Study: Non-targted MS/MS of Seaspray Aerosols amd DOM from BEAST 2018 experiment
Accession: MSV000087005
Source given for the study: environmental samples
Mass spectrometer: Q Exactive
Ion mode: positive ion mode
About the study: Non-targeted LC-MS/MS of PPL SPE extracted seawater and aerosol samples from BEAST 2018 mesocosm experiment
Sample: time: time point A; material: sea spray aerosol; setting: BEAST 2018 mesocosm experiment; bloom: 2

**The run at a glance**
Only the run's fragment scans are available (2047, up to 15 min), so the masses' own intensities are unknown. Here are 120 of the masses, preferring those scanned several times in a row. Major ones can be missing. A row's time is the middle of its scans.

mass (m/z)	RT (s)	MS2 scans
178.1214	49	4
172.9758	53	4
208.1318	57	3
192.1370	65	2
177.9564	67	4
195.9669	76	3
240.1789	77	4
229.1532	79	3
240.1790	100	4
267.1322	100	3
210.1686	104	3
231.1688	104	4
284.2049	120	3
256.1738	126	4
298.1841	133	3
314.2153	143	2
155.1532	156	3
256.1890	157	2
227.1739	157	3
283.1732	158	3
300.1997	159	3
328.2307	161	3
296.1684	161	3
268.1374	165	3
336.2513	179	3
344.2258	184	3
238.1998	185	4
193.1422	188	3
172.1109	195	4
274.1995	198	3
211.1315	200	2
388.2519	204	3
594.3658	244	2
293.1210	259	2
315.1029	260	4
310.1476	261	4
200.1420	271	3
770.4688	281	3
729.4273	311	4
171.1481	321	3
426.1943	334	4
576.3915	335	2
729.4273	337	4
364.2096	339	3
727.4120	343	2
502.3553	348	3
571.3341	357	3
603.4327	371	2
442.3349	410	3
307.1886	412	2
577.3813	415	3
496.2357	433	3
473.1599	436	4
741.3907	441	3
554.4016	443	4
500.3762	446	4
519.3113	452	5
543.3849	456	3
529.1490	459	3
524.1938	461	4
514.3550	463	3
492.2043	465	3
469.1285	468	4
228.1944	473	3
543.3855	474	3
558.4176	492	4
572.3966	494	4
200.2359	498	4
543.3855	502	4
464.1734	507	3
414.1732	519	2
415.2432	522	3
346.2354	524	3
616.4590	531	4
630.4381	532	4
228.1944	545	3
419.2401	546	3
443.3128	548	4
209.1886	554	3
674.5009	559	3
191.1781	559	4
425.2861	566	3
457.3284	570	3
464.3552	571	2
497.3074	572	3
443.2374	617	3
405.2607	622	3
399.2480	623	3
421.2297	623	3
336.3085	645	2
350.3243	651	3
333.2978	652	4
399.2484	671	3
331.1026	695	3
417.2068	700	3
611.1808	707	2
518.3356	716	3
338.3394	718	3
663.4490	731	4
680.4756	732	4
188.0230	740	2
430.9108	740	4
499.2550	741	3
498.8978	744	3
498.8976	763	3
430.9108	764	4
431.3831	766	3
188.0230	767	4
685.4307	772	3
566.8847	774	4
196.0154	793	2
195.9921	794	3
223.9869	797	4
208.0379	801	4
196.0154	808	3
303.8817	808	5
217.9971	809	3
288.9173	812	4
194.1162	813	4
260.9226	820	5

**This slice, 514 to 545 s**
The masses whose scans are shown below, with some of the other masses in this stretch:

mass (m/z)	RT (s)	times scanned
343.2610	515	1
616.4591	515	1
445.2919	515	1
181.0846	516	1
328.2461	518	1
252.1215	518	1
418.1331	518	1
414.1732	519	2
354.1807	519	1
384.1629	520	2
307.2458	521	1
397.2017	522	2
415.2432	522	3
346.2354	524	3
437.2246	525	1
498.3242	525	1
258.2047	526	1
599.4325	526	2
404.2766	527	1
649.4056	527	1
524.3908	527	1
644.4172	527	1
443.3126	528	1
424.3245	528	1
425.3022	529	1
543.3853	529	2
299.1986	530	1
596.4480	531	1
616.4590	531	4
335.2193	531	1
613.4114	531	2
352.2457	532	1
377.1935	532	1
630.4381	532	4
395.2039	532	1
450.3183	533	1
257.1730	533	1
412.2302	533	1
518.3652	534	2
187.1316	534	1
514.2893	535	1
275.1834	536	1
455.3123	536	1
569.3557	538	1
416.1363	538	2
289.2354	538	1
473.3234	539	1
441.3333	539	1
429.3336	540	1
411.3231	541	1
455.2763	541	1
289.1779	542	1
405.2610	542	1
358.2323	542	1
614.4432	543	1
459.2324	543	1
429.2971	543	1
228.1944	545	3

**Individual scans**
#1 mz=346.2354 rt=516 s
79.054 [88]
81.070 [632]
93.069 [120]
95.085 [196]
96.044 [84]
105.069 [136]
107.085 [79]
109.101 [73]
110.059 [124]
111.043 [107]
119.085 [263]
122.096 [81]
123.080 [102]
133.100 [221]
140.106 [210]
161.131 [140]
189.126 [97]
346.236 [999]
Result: The ion is C21H32NO3+.
Peaks: 346.236 = C21H32NO3+ (precursor); 189.126 = C13H17O+; 161.131 = C12H17+; 140.106 = C8H14NO+; 133.100 = C10H13+; 123.080 = C8H11O+; 122.096 = C8H12N+; 119.085 = C9H11+; 111.043 = C6H7O2+; 110.059 = C6H8NO+; 109.101 = C8H13+; 107.085 = C8H11+; 105.069 = C8H9+; 96.044 = C5H6NO+; 95.085 = C7H11+; 93.069 = C7H9+; 81.070 = C6H9+; 79.054 = C6H7+

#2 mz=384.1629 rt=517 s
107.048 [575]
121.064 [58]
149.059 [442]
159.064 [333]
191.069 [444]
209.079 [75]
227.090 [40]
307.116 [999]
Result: Ion C18H26NO8+, likely [M+NH4]+ of C18H22O8; structure open.
Peaks: 307.116 = C16H19O6+ (loss of C2H7NO2); 227.090 = C11H15O5+; 209.079 = C11H13O4+; 191.069 = C11H11O3+; 159.064 = C7H11O4+; 149.059 = C9H9O2+; 121.064 = C8H9O+; 107.048 = C7H7O+

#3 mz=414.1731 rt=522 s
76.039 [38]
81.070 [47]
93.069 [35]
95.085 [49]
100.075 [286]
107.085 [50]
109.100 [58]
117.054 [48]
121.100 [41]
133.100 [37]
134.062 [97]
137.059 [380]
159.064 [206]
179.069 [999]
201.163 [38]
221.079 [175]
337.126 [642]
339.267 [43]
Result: The ion is C19H28NO9+.
Peaks: 337.126 = C17H21O7+ (loss of C2H7NO2); 221.079 = C12H13O4+; 179.069 = C10H11O3+; 159.064 = C7H11O4+; 137.059 = C8H9O2+; 121.100 = C9H13+; 117.054 = C5H9O3+; 109.100 = C8H13+; 107.085 = C8H11+; 95.085 = C7H11+; 81.070 = C6H9+

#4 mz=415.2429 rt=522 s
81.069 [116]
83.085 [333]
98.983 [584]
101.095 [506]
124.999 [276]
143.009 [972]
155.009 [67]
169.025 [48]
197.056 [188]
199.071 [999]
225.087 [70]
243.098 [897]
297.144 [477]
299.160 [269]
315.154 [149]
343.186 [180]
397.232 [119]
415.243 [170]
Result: C18H39O8P, [M+H]+: CCCCOCCOP(=O)(OCCOCCCC)OCCOCCC(C)O or an isomer (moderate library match).
Peaks: 415.243 = C18H40O8P+ (precursor); 397.232 = C18H38O7P+ (loss of H2O); 343.186 = C14H32O7P+ (loss of C4H8O); 315.154 = C12H28O7P+; 299.160 = C12H28O6P+; 297.144 = C12H26O6P+; 243.098 = C8H20O6P+; 225.087 = C8H18O5P+; 199.071 = C6H16O5P+; 197.056 = C6H14O5P+; 169.025 = C4H10O5P+; 155.009 = C3H8O5P+; 143.009 = C2H8O5P+; 124.999 = C2H6O4P+; 101.095 = C6H13O+; 98.983 = H4O4P+; 83.085 = C6H11+; 81.069 = C6H9+

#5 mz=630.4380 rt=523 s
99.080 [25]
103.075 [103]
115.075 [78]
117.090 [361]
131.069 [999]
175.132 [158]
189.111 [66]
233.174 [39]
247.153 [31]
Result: Ion C30H64NO12+, likely [M+NH4]+ of C30H60O12; structure open.
Peaks: 189.111 = C9H17O4+; 175.132 = C9H19O3+; 131.069 = C6H11O3+; 117.090 = C6H13O2+; 115.075 = C6H11O2+; 103.075 = C5H11O2+
Candidates for C30H60O12 [M+NH4]+, with the chance of each: CC(O)COC(C)COC(C)COC(C)COC(C)COC(C)COC(C)COC(C)COC(C)COC(C)C(=O)O (in silico) (0.09); CC(O)COC(C)COC(C)COC(C)COC(C)COC(C)COC(C)COC(C)COC(C)COCCC(=O)O (0.06); none of these (0.85)

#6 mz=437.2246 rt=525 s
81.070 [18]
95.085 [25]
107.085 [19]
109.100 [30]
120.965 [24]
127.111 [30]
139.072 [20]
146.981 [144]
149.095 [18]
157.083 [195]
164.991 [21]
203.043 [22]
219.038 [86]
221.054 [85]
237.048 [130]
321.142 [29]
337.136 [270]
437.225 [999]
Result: Comes out with scan 4, and together they fit one molecule, C18H39O8P, as [M+H]+ there and [M+Na]+ here. That would make the ion C18H39NaO8P+.
Peaks: 437.225 = C18H39NaO8P+ (precursor); 337.136 = C12H27NaO7P+; 321.142 = C12H27NaO6P+; 237.048 = C6H15NaO6P+; 221.054 = C6H15NaO5P+; 219.038 = C6H13NaO5P+; 203.043 = C6H13NaO4P+; 164.991 = C2H7NaO5P+; 157.083 = C6H14NaO3+; 149.095 = C10H13O+; 146.981 = C2H5NaO4P+; 139.072 = C6H12NaO2+; 127.111 = C8H15O+; 109.100 = C8H13+; 107.085 = C8H11+; 95.085 = C7H11+; 81.070 = C6H9+
Candidates for C18H39O8P [M+Na]+, with the chance of each: bis(2-butoxyethyl) 2-(3-hydroxybutoxy)ethyl phosphate, CCCCOCCOP(=O)(OCCOCCCC)OCCOCCC(C)O (0.10); bis(2-butoxyethyl) 2-(4-hydroxybutoxy)ethyl phosphate, CCCCOCCOP(=O)(OCCOCCCC)OCCOCCCCO (0.09); none of these (0.81)

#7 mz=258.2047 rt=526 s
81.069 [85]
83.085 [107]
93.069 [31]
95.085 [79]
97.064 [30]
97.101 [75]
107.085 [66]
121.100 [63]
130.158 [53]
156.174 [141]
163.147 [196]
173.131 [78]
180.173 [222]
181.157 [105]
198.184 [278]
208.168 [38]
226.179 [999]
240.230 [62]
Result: Ion C14H28NO3+, likely [M+H]+ of C14H27NO3; structure open.
Peaks: 226.179 = C13H24NO2+ (loss of CH4O); 198.184 = C12H24NO+ (loss of C2H4O2); 181.157 = C12H21O+ (loss of C2H7NO2); 180.173 = C12H22N+ (loss of C2H6O3); 173.131 = C13H17+; 163.147 = C12H19+; 156.174 = C10H22N+; 130.158 = C8H20N+; 121.100 = C9H13+; 107.085 = C8H11+; 97.101 = C7H13+; 95.085 = C7H11+; 83.085 = C6H11+; 81.069 = C6H9+
Candidates for C14H27NO3 [M+H]+, with the chance of each: COC(=O)CCCCCCCCCCCC(N)=O (in silico) (0.09); 14-amino-14-oxotetradecanoic acid, NC(=O)CCCCCCCCCCCCC(=O)O (in silico) (0.03); none of these (0.88)

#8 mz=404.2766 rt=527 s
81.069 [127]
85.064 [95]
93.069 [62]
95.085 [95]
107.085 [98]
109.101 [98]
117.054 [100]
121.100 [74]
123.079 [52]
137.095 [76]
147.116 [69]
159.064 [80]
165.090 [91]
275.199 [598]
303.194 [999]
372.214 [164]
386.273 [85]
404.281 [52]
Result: Best ion formula, uncertain: C24H38NO4+.
Peaks: 404.281 = C24H38NO4+ (precursor); 303.194 = C19H27O3+; 275.199 = C18H27O2+; 165.090 = C10H13O2+; 159.064 = C7H11O4+; 147.116 = C11H15+; 137.095 = C9H13O+; 123.079 = C8H11O+; 121.100 = C9H13+; 117.054 = C5H9O3+; 109.101 = C8H13+; 107.085 = C8H11+; 95.085 = C7H11+; 93.069 = C7H9+; 85.064 = C5H9O+; 81.069 = C6H9+

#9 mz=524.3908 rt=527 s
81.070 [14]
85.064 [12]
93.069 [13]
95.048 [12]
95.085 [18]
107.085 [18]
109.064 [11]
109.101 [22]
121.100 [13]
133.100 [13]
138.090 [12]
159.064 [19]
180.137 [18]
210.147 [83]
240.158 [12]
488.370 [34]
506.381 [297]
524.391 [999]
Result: The ion is C30H54NO6+.
Peaks: 524.391 = C30H54NO6+ (precursor); 506.381 = C30H52NO5+ (loss of H2O); 488.370 = C30H50NO4+ (loss of 2 H2O); 240.158 = C13H22NO3+; 210.147 = C12H20NO2+; 180.137 = C11H18NO+; 159.064 = C7H11O4+; 138.090 = C8H12NO+; 133.100 = C10H13+; 121.100 = C9H13+; 109.101 = C8H13+; 107.085 = C8H11+; 95.085 = C7H11+; 95.048 = C6H7O+; 93.069 = C7H9+; 85.064 = C5H9O+; 81.070 = C6H9+

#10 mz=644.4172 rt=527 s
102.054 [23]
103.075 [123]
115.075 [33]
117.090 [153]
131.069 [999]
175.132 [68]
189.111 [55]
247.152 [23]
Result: Ion C30H62NO13+, likely [M+NH4]+ of C30H58O13; structure open.
Peaks: 189.111 = C9H17O4+; 175.132 = C9H19O3+; 131.069 = C6H11O3+; 117.090 = C6H13O2+; 103.075 = C5H11O2+

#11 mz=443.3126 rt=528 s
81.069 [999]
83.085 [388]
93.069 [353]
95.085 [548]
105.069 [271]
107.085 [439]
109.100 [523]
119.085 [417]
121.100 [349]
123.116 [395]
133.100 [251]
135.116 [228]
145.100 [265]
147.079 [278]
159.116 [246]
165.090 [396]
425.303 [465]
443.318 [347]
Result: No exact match. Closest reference: a known compound, CC(C(O)C=CC(C)(C)O)C1CCC2(C)C3C(=O)C=C4C(CCC(O)C4(C)C)C3(C)CCC12C ([M+H]+ 473.3625), shifted by -30.0470 (-C2H6). Formula C28H42O4, [M+H]+. The scaffold is a hypothesis.
Peaks: 159.116 = C12H15+; 147.079 = C10H11O+; 145.100 = C11H13+; 135.116 = C10H15+; 133.100 = C10H13+; 123.116 = C9H15+; 121.100 = C9H13+; 119.085 = C9H11+; 109.100 = C8H13+; 107.085 = C8H11+; 105.069 = C8H9+; 95.085 = C7H11+; 93.069 = C7H9+; 83.085 = C6H11+; 81.069 = C6H9+

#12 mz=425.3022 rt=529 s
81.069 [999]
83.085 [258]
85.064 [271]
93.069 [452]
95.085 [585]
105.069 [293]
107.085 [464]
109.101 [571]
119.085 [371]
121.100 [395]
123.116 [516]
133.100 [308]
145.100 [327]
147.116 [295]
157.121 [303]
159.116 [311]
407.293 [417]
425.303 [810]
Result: Comes out with scan 11, and together they fit one molecule, C28H42O4, as [M+H]+ there and [M+H-H2O]+ here. That would make the ion C28H41O3+.
Peaks: 425.303 = C28H41O3+ (precursor); 159.116 = C12H15+; 157.121 = C9H17O2+; 147.116 = C11H15+; 145.100 = C11H13+; 133.100 = C10H13+; 123.116 = C9H15+; 121.100 = C9H13+; 119.085 = C9H11+; 109.101 = C8H13+; 107.085 = C8H11+; 105.069 = C8H9+; 95.085 = C7H11+; 93.069 = C7H9+; 85.064 = C5H9O+; 83.085 = C6H11+; 81.069 = C6H9+

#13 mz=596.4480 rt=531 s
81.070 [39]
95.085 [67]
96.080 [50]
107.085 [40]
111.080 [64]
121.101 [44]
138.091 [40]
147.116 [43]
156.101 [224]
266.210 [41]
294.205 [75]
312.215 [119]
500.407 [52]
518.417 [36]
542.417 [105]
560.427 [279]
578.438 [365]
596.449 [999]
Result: The ion is C34H62NO7+.
Peaks: 596.449 = C34H62NO7+ (precursor); 578.438 = C34H60NO6+ (loss of H2O); 560.427 = C34H58NO5+ (loss of 2 H2O); 542.417 = C34H56NO4+ (loss of 3 H2O); 518.417 = C32H56NO4+ (loss of C2H6O3); 500.407 = C32H54NO3+; 312.215 = C17H30NO4+; 294.205 = C17H28NO3+; 266.210 = C16H28NO2+; 156.101 = C8H14NO2+; 147.116 = C11H15+; 138.091 = C8H12NO+; 121.101 = C9H13+; 111.080 = C7H11O+; 107.085 = C8H11+; 96.080 = C6H10N+; 95.085 = C7H11+; 81.070 = C6H9+

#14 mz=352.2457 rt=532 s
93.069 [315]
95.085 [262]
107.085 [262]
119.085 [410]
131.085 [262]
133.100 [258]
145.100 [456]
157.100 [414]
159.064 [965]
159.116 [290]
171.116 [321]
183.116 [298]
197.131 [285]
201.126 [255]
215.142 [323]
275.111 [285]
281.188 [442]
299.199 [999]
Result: Ion C20H34NO4+, likely [M+NH4]+ of C20H30O4; structure open.
Peaks: 299.199 = C20H27O2+ (loss of 2 H2O + NH3); 281.188 = C20H25O+; 183.116 = C14H15+; 171.116 = C13H15+; 159.116 = C12H15+; 159.064 = C7H11O4+; 157.100 = C12H13+; 145.100 = C11H13+; 133.100 = C10H13+; 131.085 = C10H11+; 119.085 = C9H11+; 107.085 = C8H11+; 95.085 = C7H11+; 93.069 = C7H9+

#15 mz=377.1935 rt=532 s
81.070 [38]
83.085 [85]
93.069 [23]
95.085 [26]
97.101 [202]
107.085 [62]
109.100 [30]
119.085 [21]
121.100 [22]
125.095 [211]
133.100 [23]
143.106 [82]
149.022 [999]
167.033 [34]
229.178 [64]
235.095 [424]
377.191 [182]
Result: The ion is C21H29O6+.
Peaks: 377.191 = C21H29O6+ (precursor); 235.095 = C13H15O4+; 229.178 = C13H25O3+; 149.022 = C8H5O3+; 143.106 = C8H15O2+; 125.095 = C8H13O+; 107.085 = C8H11+; 97.101 = C7H13+; 83.085 = C6H11+

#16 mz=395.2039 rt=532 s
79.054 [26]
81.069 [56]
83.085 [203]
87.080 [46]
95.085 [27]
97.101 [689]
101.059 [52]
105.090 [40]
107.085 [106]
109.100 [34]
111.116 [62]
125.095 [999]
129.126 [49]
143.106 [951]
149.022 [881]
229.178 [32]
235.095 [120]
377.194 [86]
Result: Ion C21H31O7+, likely [M+H]+ of C21H30O7; structure open.
Peaks: 377.194 = C21H29O6+ (loss of H2O); 235.095 = C13H15O4+; 149.022 = C8H5O3+; 143.106 = C8H15O2+; 129.126 = C8H17O+; 125.095 = C8H13O+; 111.116 = C8H15+; 107.085 = C8H11+; 105.090 = C5H13O2+; 101.059 = C5H9O2+; 97.101 = C7H13+; 87.080 = C5H11O+; 83.085 = C6H11+; 81.069 = C6H9+

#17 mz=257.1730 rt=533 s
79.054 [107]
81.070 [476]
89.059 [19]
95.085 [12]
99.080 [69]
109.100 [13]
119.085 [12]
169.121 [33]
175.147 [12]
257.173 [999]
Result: The ion is C14H25O4+.
Peaks: 257.173 = C14H25O4+ (precursor); 169.121 = C10H17O2+ (loss of C4H8O2); 99.080 = C6H11O+; 81.070 = C6H9+; 79.054 = C6H7+

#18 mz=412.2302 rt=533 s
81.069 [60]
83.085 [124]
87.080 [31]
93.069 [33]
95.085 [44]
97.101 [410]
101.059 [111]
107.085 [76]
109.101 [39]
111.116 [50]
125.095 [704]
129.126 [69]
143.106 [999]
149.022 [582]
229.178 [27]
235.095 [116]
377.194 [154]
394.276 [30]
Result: Elutes with scan 16, and the two masses fit one molecule, C21H30O7, as [M+H]+ there and [M+NH4]+ here. So this ion is probably C21H34NO7+.
Peaks: 377.194 = C21H29O6+ (loss of H2O + NH3); 235.095 = C13H15O4+; 149.022 = C8H5O3+; 143.106 = C8H15O2+; 129.126 = C8H17O+; 125.095 = C8H13O+; 111.116 = C8H15+; 107.085 = C8H11+; 101.059 = C5H9O2+; 97.101 = C7H13+; 95.085 = C7H11+; 83.085 = C6H11+; 81.069 = C6H9+

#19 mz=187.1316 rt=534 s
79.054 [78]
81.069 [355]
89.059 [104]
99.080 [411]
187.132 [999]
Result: The ion is C10H19O3+.
Peaks: 187.132 = C10H19O3+ (precursor); 99.080 = C6H11O+ (loss of C4H8O2); 89.059 = C4H9O2+ (loss of C6H10O); 81.069 = C6H9+; 79.054 = C6H7+

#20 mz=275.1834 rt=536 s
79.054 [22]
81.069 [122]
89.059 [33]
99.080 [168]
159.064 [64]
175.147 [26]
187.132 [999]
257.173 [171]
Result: Ion C14H27O5+, likely [M+H]+ of C14H26O5; structure open.
Peaks: 257.173 = C14H25O4+ (loss of H2O); 187.132 = C10H19O3+ (loss of C4H8O2); 159.064 = C7H11O4+; 99.080 = C6H11O+; 81.069 = C6H9+
Candidates for C14H26O5 [M+H]+, with the chance of each: CCC(CO)(COC(=O)C(C)C)COC(=O)C(C)C (0.36); [2-(butanoyloxymethyl)-2-(hydroxymethyl)butyl] butanoate, CCCC(=O)OCC(CC)(CO)COC(=O)CCC (0.17); none of these (0.47)

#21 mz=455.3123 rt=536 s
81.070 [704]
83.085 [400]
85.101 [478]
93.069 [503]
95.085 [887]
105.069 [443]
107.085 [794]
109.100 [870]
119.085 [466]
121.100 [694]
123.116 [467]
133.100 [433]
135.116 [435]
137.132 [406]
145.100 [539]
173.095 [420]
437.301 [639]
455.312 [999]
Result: The ion is C29H43O4+.
Peaks: 455.312 = C29H43O4+ (precursor); 173.095 = C12H13O+; 145.100 = C11H13+; 137.132 = C10H17+; 135.116 = C10H15+; 133.100 = C10H13+; 123.116 = C9H15+; 121.100 = C9H13+; 119.085 = C9H11+; 109.100 = C8H13+; 107.085 = C8H11+; 105.069 = C8H9+; 95.085 = C7H11+; 93.069 = C7H9+; 85.101 = C6H13+; 83.085 = C6H11+; 81.070 = C6H9+

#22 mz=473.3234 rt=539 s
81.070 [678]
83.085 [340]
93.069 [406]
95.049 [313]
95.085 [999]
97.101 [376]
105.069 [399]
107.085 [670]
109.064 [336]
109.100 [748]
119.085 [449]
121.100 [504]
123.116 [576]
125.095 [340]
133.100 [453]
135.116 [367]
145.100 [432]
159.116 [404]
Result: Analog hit: alisol A 24-acetate | CC(=O)OC(C(O)CC(C)C1=C2CC(O)C3C4(C)CCC(=O)C(C)(C)C4CCC3(C)C2(C)CC1)C(C)(C)O | [M+H-H2O]+ | delta -42.0470 | -C3H6. Ion formula C29H45O5+. The link is tentative.
Peaks: 159.116 = C12H15+; 145.100 = C11H13+; 135.116 = C10H15+; 133.100 = C10H13+; 125.095 = C8H13O+; 123.116 = C9H15+; 121.100 = C9H13+; 119.085 = C9H11+; 109.100 = C8H13+; 109.064 = C7H9O+; 107.085 = C8H11+; 105.069 = C8H9+; 95.085 = C7H11+; 95.049 = C6H7O+; 93.069 = C7H9+; 81.070 = C6H9+

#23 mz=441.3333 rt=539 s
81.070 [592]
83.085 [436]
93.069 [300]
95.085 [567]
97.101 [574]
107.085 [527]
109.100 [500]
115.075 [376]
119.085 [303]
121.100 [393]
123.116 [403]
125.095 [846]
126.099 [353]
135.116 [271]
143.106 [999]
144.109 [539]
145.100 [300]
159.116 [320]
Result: The ion is C29H45O3+.
Peaks: 159.116 = C12H15+; 145.100 = C11H13+; 143.106 = C8H15O2+; 135.116 = C10H15+; 125.095 = C8H13O+; 123.116 = C9H15+; 121.100 = C9H13+; 119.085 = C9H11+; 115.075 = C6H11O2+; 109.100 = C8H13+; 107.085 = C8H11+; 97.101 = C7H13+; 95.085 = C7H11+; 93.069 = C7H9+; 83.085 = C6H11+; 81.070 = C6H9+

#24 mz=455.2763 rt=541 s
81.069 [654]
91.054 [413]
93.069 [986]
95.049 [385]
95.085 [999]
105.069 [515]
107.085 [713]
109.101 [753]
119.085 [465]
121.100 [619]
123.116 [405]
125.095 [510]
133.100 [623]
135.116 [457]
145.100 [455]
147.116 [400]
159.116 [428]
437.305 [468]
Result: The ion is C28H39O5+.
Peaks: 159.116 = C12H15+; 147.116 = C11H15+; 145.100 = C11H13+; 135.116 = C10H15+; 133.100 = C10H13+; 125.095 = C8H13O+; 123.116 = C9H15+; 121.100 = C9H13+; 119.085 = C9H11+; 109.101 = C8H13+; 107.085 = C8H11+; 105.069 = C8H9+; 95.085 = C7H11+; 95.049 = C6H7O+; 93.069 = C7H9+; 91.054 = C7H7+; 81.069 = C6H9+

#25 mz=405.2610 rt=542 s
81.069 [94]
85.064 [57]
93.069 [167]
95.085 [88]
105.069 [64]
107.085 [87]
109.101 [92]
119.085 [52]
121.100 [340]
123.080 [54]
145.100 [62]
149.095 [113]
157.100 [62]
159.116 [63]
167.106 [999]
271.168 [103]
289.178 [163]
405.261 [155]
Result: Ion C24H37O5+, likely [M+H]+ of C24H36O5; structure open.
Peaks: 405.261 = C24H37O5+ (precursor); 289.178 = C18H25O3+; 271.168 = C18H23O2+; 167.106 = C10H15O2+; 159.116 = C12H15+; 157.100 = C12H13+; 149.095 = C10H13O+; 145.100 = C11H13+; 123.080 = C8H11O+; 121.100 = C9H13+; 119.085 = C9H11+; 109.101 = C8H13+; 107.085 = C8H11+; 105.069 = C8H9+; 95.085 = C7H11+; 93.069 = C7H9+; 85.064 = C5H9O+; 81.069 = C6H9+

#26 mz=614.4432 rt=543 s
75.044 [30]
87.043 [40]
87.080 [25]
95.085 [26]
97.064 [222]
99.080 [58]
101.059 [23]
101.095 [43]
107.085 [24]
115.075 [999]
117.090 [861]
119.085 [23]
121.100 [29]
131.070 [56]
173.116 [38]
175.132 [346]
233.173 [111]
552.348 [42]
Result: Ion C30H64NO11+, likely [M+NH4]+ of C30H60O11; structure open. Class: Organooxygen compounds.
Peaks: 233.173 = C12H25O4+; 175.132 = C9H19O3+; 131.070 = C6H11O3+; 117.090 = C6H13O2+; 115.075 = C6H11O2+; 101.095 = C6H13O+; 99.080 = C6H11O+; 97.064 = C6H9O+
Candidates for C30H60O11 [M+NH4]+, with the chance of each: CC(O)COC(C)COC(C)COC(C)COC(C)COC(C)COC(C)COC(C)COC(C)COCC1CO1 (in silico) (0.14); CC(CO)OCC(C)OCC(C)OCC(C)OCC(C)OCC(C)OCC(C)OCC(C)OCC(C)OCC1CO1 (in silico) (0.03); none of these (0.83)

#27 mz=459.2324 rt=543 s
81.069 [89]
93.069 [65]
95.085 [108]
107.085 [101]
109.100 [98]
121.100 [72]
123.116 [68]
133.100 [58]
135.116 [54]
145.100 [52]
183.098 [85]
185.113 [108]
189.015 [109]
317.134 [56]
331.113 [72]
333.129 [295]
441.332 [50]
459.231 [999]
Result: Ion C24H36NaO7+, likely [M+Na]+ of C24H36O7; structure open.
Peaks: 459.231 = C24H36NaO7+ (precursor); 333.129 = C16H22NaO6+; 331.113 = C16H20NaO6+; 317.134 = C16H22NaO5+; 189.015 = C8H6NaO4+; 185.113 = C8H18NaO3+; 183.098 = C8H16NaO3+; 145.100 = C11H13+; 135.116 = C10H15+; 133.100 = C10H13+; 123.116 = C9H15+; 121.100 = C9H13+; 109.100 = C8H13+; 107.085 = C8H11+; 95.085 = C7H11+; 93.069 = C7H9+; 81.069 = C6H9+

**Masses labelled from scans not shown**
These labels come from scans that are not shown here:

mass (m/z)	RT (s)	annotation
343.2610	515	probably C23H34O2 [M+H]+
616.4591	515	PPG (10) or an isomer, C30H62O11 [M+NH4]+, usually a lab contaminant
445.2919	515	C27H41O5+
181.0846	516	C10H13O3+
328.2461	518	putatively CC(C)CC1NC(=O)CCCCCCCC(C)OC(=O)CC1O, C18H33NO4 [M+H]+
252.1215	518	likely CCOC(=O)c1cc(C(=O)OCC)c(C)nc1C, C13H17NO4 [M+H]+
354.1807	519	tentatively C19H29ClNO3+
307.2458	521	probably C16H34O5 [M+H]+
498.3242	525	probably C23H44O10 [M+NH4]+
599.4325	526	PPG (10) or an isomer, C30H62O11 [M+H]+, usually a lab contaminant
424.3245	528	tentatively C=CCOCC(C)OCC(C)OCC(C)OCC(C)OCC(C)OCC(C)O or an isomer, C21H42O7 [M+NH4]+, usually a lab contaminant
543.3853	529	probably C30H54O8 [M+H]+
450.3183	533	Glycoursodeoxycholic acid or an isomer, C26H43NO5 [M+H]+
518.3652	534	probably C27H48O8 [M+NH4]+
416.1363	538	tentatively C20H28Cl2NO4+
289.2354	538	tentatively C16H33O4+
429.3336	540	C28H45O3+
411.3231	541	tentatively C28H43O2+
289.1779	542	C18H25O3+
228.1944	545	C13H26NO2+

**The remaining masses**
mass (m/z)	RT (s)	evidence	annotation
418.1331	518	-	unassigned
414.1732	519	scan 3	C19H28NO9+
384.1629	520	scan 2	probably C18H22O8 [M+NH4]+
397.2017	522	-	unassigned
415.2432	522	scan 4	tentatively CCCCOCCOP(=O)(OCCOCCCC)OCCOCCC(C)O or an isomer, C18H39O8P [M+H]+, usually a lab contaminant
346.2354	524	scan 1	C21H32NO3+
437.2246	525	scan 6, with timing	probably [M+Na]+ of the molecule that gives 415.2432 (tentatively CCCCOCCOP(=O)(OCCOCCCC)OCCOCCC(C)O or an isomer), usually a lab contaminant
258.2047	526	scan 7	probably C14H27NO3 [M+H]+
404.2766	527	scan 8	tentatively C24H38NO4+
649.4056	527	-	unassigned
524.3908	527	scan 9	C30H54NO6+
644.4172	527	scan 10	probably C30H58O13 [M+NH4]+
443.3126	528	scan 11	probably C28H42O4 [M+H]+
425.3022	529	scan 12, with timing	probably [M+H-H2O]+ of the molecule that gives 443.3126 (C28H42O4)
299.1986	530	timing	probably [M+H-2H2O]+ of the molecule that gives 352.2457 (C20H30O4)
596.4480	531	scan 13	C34H62NO7+
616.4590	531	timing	probably [M+NH4]+ of the molecule that gives 599.4325 (PPG (10) or an isomer), usually a lab contaminant
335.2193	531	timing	probably [M+H]+ of the molecule that gives 352.2457 (C20H30O4)
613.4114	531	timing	probably [M+H]+ of the molecule that gives 630.4381 (C30H60O12)
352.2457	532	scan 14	probably C20H30O4 [M+NH4]+
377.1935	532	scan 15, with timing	probably [M+H-H2O]+ of the molecule that gives 395.2039 (C21H30O7)
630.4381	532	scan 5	probably C30H60O12 [M+NH4]+
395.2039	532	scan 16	probably C21H30O7 [M+H]+
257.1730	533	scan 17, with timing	probably [M+H-H2O]+ of the molecule that gives 275.1834 (C14H26O5)
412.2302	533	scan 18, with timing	probably [M+NH4]+ of the molecule that gives 395.2039 (C21H30O7)
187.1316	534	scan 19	C10H19O3+
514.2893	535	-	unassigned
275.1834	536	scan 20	probably C14H26O5 [M+H]+
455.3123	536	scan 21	C29H43O4+
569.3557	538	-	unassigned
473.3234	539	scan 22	C29H45O5+
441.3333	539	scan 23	C29H45O3+
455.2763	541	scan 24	C28H39O5+
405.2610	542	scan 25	probably C24H36O5 [M+H]+
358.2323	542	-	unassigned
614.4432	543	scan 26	probably C30H60O11 [M+NH4]+
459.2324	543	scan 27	probably C24H36O7 [M+Na]+
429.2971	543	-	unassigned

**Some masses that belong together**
- At 522 s, 2 masses probably come from one molecule, tentatively CCCCOCCOP(=O)(OCCOCCCC)OCCOCCC(C)O or an isomer (C18H39O8P), usually a lab contaminant: 415.2432 [M+H]+ and 437.2246 [M+Na]+.
- At 526 s, 2 masses probably come from one molecule, PPG (10) or an isomer (C30H62O11), usually a lab contaminant: 599.4325 [M+H]+ and 616.4590 [M+NH4]+.
- At 528 s, 2 masses probably come from one molecule, C28H42O4: 443.3126 [M+H]+ and 425.3022 [M+H-H2O]+.
- At 532 s, 3 masses probably come from one molecule, C20H30O4: 352.2457 [M+NH4]+, 335.2193 [M+H]+ and 299.1986 [M+H-2H2O]+.
- At 532 s, 2 masses probably come from one molecule, C30H60O12: 630.4381 [M+NH4]+ and 613.4114 [M+H]+.
- At 532 s, 3 masses probably come from one molecule, C21H30O7: 395.2039 [M+H]+, 412.2302 [M+NH4]+ and 377.1935 [M+H-H2O]+.
- At 536 s, 2 masses probably come from one molecule, C14H26O5: 275.1834 [M+H]+ and 257.1730 [M+H-H2O]+.